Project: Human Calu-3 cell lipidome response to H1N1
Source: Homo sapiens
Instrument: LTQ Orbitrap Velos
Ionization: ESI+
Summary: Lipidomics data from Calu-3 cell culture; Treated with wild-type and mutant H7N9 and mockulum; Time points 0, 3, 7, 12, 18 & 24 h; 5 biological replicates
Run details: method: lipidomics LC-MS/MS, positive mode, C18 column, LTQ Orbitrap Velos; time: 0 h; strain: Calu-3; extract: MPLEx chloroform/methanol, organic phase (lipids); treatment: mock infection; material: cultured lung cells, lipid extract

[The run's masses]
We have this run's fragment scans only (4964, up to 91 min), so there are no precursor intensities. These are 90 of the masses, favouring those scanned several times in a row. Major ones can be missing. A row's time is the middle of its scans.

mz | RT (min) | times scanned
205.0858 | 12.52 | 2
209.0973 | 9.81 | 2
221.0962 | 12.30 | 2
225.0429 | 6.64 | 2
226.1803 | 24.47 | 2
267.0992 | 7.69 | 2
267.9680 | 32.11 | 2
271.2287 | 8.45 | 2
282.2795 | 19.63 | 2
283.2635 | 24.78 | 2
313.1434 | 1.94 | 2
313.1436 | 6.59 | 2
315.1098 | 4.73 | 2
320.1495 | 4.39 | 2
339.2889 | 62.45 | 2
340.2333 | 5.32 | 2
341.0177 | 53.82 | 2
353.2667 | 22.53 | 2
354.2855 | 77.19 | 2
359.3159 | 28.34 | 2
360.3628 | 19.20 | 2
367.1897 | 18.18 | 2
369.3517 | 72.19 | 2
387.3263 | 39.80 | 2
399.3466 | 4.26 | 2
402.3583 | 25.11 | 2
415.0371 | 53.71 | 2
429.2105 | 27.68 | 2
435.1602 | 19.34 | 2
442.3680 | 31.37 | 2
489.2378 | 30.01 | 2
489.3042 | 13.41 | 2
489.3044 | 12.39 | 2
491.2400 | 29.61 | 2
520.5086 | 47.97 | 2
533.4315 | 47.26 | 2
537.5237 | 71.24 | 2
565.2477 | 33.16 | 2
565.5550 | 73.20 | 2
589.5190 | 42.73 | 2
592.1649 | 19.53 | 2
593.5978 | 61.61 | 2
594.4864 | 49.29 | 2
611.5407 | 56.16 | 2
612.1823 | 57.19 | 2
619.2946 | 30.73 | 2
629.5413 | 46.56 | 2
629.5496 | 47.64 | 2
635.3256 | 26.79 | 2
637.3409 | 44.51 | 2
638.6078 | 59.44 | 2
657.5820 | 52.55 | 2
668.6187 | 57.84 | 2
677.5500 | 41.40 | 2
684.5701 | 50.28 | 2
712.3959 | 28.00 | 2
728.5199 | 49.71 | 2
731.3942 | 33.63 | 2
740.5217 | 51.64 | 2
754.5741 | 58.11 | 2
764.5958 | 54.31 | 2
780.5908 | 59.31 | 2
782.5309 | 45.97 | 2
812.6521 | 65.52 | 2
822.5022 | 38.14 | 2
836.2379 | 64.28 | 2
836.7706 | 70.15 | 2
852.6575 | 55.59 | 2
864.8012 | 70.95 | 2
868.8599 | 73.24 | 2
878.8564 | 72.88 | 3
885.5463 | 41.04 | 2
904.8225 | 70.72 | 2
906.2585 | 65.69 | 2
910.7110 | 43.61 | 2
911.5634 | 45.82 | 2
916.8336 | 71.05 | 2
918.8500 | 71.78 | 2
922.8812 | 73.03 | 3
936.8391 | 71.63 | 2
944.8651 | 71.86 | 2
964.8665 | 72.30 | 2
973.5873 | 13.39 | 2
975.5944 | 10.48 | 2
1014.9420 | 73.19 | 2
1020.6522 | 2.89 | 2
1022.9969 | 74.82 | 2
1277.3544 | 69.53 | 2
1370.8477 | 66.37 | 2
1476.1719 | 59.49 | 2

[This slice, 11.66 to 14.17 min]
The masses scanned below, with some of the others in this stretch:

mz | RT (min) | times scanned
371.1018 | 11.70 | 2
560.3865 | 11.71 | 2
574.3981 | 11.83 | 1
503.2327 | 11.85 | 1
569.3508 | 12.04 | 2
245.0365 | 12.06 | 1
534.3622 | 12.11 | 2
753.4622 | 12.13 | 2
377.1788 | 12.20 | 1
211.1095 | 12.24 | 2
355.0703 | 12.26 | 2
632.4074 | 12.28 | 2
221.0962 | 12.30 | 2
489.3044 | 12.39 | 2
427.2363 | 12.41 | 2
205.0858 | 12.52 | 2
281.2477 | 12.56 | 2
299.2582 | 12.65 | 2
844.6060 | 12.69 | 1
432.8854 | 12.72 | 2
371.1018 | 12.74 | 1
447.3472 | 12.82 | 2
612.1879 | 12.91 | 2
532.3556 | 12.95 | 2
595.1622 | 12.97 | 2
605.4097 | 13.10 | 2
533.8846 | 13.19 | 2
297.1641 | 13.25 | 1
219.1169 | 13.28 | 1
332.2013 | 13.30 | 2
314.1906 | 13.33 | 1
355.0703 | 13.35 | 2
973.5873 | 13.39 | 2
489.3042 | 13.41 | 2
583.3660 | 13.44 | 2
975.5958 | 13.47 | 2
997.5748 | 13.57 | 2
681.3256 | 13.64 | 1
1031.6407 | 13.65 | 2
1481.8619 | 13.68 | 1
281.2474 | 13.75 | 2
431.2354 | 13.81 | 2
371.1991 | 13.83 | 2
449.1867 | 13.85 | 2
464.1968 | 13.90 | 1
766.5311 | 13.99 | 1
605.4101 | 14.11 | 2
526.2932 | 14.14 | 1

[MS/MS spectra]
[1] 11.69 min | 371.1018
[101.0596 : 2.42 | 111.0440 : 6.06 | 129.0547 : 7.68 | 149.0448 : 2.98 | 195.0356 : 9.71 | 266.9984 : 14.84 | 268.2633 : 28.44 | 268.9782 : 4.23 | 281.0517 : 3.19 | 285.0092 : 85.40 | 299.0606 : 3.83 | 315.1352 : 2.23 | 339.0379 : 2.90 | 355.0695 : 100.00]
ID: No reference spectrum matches. No confident formula. By mass alone: 129.0547 C6H9O3+, 111.0440 C6H7O2+.

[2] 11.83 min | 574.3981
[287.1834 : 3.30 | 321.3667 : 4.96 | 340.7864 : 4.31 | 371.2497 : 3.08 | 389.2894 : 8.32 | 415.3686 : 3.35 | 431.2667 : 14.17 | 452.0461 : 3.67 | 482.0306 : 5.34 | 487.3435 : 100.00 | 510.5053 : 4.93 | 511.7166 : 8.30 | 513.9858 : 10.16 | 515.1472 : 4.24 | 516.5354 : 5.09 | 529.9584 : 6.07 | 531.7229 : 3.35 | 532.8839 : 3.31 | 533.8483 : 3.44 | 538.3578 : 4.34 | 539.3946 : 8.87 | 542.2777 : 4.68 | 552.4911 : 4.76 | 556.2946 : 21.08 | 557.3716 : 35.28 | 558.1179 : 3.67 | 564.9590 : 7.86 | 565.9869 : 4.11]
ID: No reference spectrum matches. No confident formula. Neutral losses: NH3 to 557.3716.

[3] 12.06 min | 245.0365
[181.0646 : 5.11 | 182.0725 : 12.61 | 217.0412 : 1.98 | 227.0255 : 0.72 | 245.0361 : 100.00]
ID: Ion formula probably C14H10ClO2+. Estimated probability 0.66.
Peak assignments:
  245.0361 C14H10ClO2+ precursor
  227.0255 C14H8ClO+ loss of H2O
  217.0412 C13H10ClO+ loss of CO
  182.0725 C13H10O+•
  181.0646 C13H9O+ loss of CHClO

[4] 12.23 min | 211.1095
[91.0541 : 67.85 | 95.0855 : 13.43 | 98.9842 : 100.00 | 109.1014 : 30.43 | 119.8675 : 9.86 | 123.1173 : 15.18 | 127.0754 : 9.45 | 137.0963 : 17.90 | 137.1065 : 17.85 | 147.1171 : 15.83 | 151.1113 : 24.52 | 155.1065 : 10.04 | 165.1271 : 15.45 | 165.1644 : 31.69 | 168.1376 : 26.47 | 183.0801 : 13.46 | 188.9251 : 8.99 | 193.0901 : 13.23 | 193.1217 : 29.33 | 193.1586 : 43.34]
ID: Ion formula probably C8H20O4P+. The call may need more than this one scan.

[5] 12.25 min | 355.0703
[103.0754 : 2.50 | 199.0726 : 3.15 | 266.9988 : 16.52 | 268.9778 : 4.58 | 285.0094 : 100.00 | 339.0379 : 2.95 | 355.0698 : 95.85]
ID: Reads as siloxane background ion. Estimated probability 0.95.

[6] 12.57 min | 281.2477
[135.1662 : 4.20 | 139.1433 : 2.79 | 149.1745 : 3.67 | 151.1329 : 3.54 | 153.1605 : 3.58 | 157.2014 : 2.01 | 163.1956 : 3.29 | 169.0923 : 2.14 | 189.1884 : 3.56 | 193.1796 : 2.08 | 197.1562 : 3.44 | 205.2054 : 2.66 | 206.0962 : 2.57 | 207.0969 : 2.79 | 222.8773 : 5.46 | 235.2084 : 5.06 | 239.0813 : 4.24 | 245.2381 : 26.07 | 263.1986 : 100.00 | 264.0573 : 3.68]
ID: The ion is C18H33O2+. A better scan would help confirm this. Some main peaks are unassigned, so the spectrum may be mixed.

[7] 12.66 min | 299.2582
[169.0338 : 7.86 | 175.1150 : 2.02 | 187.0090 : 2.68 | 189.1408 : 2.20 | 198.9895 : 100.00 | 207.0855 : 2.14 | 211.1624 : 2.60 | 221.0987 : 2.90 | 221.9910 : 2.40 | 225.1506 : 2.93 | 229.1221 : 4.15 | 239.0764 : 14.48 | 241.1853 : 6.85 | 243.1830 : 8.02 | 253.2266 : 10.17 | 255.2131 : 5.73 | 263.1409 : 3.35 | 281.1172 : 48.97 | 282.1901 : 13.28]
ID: Ion formula probably C18H35O3+. A better scan would help confirm this. Some main peaks are unassigned, so the spectrum may be mixed.

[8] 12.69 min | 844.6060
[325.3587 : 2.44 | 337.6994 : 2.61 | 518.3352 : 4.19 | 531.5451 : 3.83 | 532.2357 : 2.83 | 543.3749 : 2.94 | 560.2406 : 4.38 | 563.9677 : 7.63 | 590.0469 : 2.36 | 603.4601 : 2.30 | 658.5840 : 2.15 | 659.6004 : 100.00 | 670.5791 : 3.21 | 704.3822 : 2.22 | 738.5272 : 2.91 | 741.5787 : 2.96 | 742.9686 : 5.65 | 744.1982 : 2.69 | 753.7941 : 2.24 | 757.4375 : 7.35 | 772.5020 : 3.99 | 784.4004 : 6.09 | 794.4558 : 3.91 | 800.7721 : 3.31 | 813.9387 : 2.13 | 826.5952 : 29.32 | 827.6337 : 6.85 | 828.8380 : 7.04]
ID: Fragments are those of a phosphatidylserine. Mass fits PS 40:2, C46H86NO10P, as [M+H]+.
Peak assignments:
  826.5952 C46H85NO9P+ loss of H2O
  659.6004 C43H79O4+

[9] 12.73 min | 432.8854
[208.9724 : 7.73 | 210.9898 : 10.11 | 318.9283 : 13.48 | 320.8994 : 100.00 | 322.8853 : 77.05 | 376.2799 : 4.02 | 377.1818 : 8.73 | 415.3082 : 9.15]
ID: Reads as inorganic or metal-containing ion. Estimated probability 0.80.

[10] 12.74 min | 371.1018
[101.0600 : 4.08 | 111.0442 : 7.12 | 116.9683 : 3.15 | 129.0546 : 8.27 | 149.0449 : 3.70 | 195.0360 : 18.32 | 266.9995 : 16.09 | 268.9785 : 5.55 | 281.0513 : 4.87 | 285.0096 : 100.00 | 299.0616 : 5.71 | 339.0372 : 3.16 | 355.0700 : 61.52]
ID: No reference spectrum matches. No confident formula. By mass alone: 129.0546 C6H9O3+, 111.0442 C6H7O2+.

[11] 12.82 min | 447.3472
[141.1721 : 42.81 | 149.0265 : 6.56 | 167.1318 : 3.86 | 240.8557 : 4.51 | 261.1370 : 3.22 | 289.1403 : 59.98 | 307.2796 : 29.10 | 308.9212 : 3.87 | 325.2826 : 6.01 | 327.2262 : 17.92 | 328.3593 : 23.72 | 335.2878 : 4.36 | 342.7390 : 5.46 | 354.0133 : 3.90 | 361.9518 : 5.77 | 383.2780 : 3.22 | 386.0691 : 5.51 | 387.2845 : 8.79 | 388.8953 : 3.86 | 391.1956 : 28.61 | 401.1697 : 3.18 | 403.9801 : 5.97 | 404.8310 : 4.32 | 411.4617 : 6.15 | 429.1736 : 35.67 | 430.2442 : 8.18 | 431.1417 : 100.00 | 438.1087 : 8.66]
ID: Ion formula probably C28H47O4+. Some main peaks are unassigned, so the spectrum may be mixed.

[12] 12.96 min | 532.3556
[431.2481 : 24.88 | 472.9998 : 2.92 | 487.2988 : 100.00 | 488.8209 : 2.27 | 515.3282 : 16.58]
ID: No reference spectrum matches. Ranked ion formulas (unconfirmed): C30H50N3O3S+, score 0.16. Neutral losses: NH3 to 515.3282, C2H7N to 487.2988.

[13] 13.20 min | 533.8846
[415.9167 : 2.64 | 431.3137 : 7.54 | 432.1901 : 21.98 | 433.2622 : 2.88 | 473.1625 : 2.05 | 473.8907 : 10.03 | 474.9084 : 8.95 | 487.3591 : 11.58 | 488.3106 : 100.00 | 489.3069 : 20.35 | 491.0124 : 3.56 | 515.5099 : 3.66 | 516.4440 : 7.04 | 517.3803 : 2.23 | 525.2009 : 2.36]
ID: Reads as inorganic or metal-containing ion. A better scan would help confirm this. Estimated probability 0.78.

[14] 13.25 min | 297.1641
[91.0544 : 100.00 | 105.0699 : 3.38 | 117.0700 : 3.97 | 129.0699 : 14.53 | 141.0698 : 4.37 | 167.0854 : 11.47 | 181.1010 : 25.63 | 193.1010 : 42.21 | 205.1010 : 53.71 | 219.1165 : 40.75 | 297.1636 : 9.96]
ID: The ion is C23H21+. Estimated probability 0.94.
Peak assignments:
  297.1636 C23H21+ precursor
  219.1165 C17H15+ loss of C6H6
  205.1010 C16H13+ loss of C7H8
  193.1010 C15H13+
  181.1010 C14H13+
  167.0854 C13H11+
  141.0698 C11H9+
  129.0699 C10H9+
  91.0544 C7H7+

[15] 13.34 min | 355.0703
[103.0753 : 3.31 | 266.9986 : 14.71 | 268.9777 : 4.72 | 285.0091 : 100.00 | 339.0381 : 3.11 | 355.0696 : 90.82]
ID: Reads as siloxane background ion. Estimated probability 0.95.

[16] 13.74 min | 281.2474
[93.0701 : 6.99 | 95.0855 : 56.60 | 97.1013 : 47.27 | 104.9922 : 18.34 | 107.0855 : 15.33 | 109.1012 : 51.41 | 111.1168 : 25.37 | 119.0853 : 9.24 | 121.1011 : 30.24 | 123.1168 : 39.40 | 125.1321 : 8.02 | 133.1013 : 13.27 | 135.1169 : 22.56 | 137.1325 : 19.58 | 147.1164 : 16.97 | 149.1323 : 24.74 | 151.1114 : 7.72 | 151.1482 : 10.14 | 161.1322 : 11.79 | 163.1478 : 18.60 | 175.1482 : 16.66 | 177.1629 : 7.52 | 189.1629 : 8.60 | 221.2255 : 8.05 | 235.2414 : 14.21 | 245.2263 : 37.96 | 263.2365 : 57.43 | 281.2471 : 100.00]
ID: The ion is C18H33O2+. Estimated probability 1.00. Likely class: Fatty Acyls.
Peak assignments:
  281.2471 C18H33O2+ precursor
  263.2365 C18H31O+ loss of H2O
  245.2263 C18H29+ loss of 2 H2O
  235.2414 C17H31+ loss of CH2O2
  221.2255 C16H29+ loss of C2H4O2
  177.1629 C13H21+
  163.1478 C12H19+
  151.1482 C11H19+
  151.1114 C10H15O+
  149.1323 C11H17+
  147.1164 C11H15+
  137.1325 C10H17+
  135.1169 C10H15+
  133.1013 C10H13+
  125.1321 C9H17+
  123.1168 C9H15+
  121.1011 C9H13+
  119.0853 C9H11+
  111.1168 C8H15+
  109.1012 C8H13+
  107.0855 C8H11+
  97.1013 C7H13+
  95.0855 C7H11+
  93.0701 C7H9+

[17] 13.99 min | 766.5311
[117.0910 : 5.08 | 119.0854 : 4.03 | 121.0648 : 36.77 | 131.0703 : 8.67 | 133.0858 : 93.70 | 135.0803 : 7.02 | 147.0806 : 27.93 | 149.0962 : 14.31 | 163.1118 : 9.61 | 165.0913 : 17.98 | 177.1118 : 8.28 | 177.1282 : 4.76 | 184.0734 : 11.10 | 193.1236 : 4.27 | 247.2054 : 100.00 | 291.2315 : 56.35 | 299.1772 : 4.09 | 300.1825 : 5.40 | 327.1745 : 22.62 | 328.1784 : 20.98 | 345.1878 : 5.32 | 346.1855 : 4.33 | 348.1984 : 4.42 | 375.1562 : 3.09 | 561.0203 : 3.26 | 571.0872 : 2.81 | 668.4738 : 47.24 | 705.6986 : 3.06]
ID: The ion is C39H76NO13+. Estimated probability 0.97. Likely class: Phenol ethers.
Peak assignments:
  668.4738 C37H66NO9+
  346.1855 C16H28NO7+
  327.1745 C24H23O+
  291.2315 C19H31O2+
  247.2054 C17H27O+
  177.1282 C12H17O+
  177.1118 C8H17O4+
  165.0913 C10H13O2+
  163.1118 C11H15O+
  149.0962 C10H13O+
  147.0806 C10H11O+
  135.0803 C9H11O+
  133.0858 C6H13O3+
  131.0703 C6H11O3+
  121.0648 C8H9O+
  119.0854 C9H11+
  117.0910 C6H13O2+

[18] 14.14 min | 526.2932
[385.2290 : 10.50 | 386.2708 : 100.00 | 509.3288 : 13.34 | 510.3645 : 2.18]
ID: [M+H]+ of C30H35N7O2; a weak lead is Almonertinib, C=CC(=O)Nc1cc(Nc2nccc(-c3cn(C4CC4)c4ccccc34)n2)c(OC)cc1N(C)CCN(C)C or something close to it. Estimated probability 0.64.
Peak assignments:
  386.2708 C27H34N2+•
  385.2290 C26H29N2O+
Ranked candidates for C30H35N7O2 [M+H]+:
  49% Almonertinib, C=CC(=O)Nc1cc(Nc2nccc(-c3cn(C4CC4)c4ccccc34)n2)c(OC)cc1N(C)CCN(C)C
  51% something else

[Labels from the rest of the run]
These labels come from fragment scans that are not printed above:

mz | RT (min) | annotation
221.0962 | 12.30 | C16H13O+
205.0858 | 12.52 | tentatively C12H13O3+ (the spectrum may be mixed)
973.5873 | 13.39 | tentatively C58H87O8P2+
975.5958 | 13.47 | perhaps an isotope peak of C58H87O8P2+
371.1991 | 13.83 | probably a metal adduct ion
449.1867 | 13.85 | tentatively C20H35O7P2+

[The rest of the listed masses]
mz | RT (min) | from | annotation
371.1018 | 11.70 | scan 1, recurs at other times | unassigned (perhaps background, or a peak's tail)
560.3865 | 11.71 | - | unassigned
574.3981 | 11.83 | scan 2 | unassigned
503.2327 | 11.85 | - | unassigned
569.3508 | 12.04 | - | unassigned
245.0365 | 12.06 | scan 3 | tentatively C14H10ClO2+
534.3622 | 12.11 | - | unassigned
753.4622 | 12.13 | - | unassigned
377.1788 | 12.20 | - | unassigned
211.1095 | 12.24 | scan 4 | tentatively C8H20O4P+
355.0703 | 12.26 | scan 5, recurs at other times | probably a siloxane background ion (perhaps background, or a peak's tail)
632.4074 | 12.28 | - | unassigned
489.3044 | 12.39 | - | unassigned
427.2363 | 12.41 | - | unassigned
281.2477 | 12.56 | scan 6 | probably C18H33O2+ (the spectrum may be mixed)
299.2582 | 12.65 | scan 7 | tentatively C18H35O3+ (the spectrum may be mixed)
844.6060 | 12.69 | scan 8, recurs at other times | PS 40:2, C46H86NO10P [M+H]+ (perhaps background, or a peak's tail)
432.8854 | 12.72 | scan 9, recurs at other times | probably an inorganic or metal-containing ion (perhaps background, or a peak's tail)
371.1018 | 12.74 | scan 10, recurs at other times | unassigned (perhaps background, or a peak's tail)
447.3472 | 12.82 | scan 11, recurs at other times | tentatively C28H47O4+ (the spectrum may be mixed) (perhaps background, or a peak's tail)
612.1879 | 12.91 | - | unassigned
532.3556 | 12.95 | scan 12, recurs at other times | unassigned (perhaps background, or a peak's tail)
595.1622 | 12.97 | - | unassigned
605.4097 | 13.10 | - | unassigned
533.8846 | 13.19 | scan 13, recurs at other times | probably an inorganic or metal-containing ion (perhaps background, or a peak's tail)
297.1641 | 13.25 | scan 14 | C23H21+
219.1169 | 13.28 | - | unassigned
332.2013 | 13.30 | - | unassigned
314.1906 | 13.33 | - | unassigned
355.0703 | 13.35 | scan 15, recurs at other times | probably a siloxane background ion (perhaps background, or a peak's tail)
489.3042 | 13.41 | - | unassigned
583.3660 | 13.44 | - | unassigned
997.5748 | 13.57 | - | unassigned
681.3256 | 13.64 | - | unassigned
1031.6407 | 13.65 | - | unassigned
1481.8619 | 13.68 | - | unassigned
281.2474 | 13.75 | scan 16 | C18H33O2+
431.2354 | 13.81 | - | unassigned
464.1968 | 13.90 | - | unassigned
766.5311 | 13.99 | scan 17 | C39H76NO13+
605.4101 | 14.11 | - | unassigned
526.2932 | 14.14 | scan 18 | tentatively Almonertinib or an isomer, C30H35N7O2 [M+H]+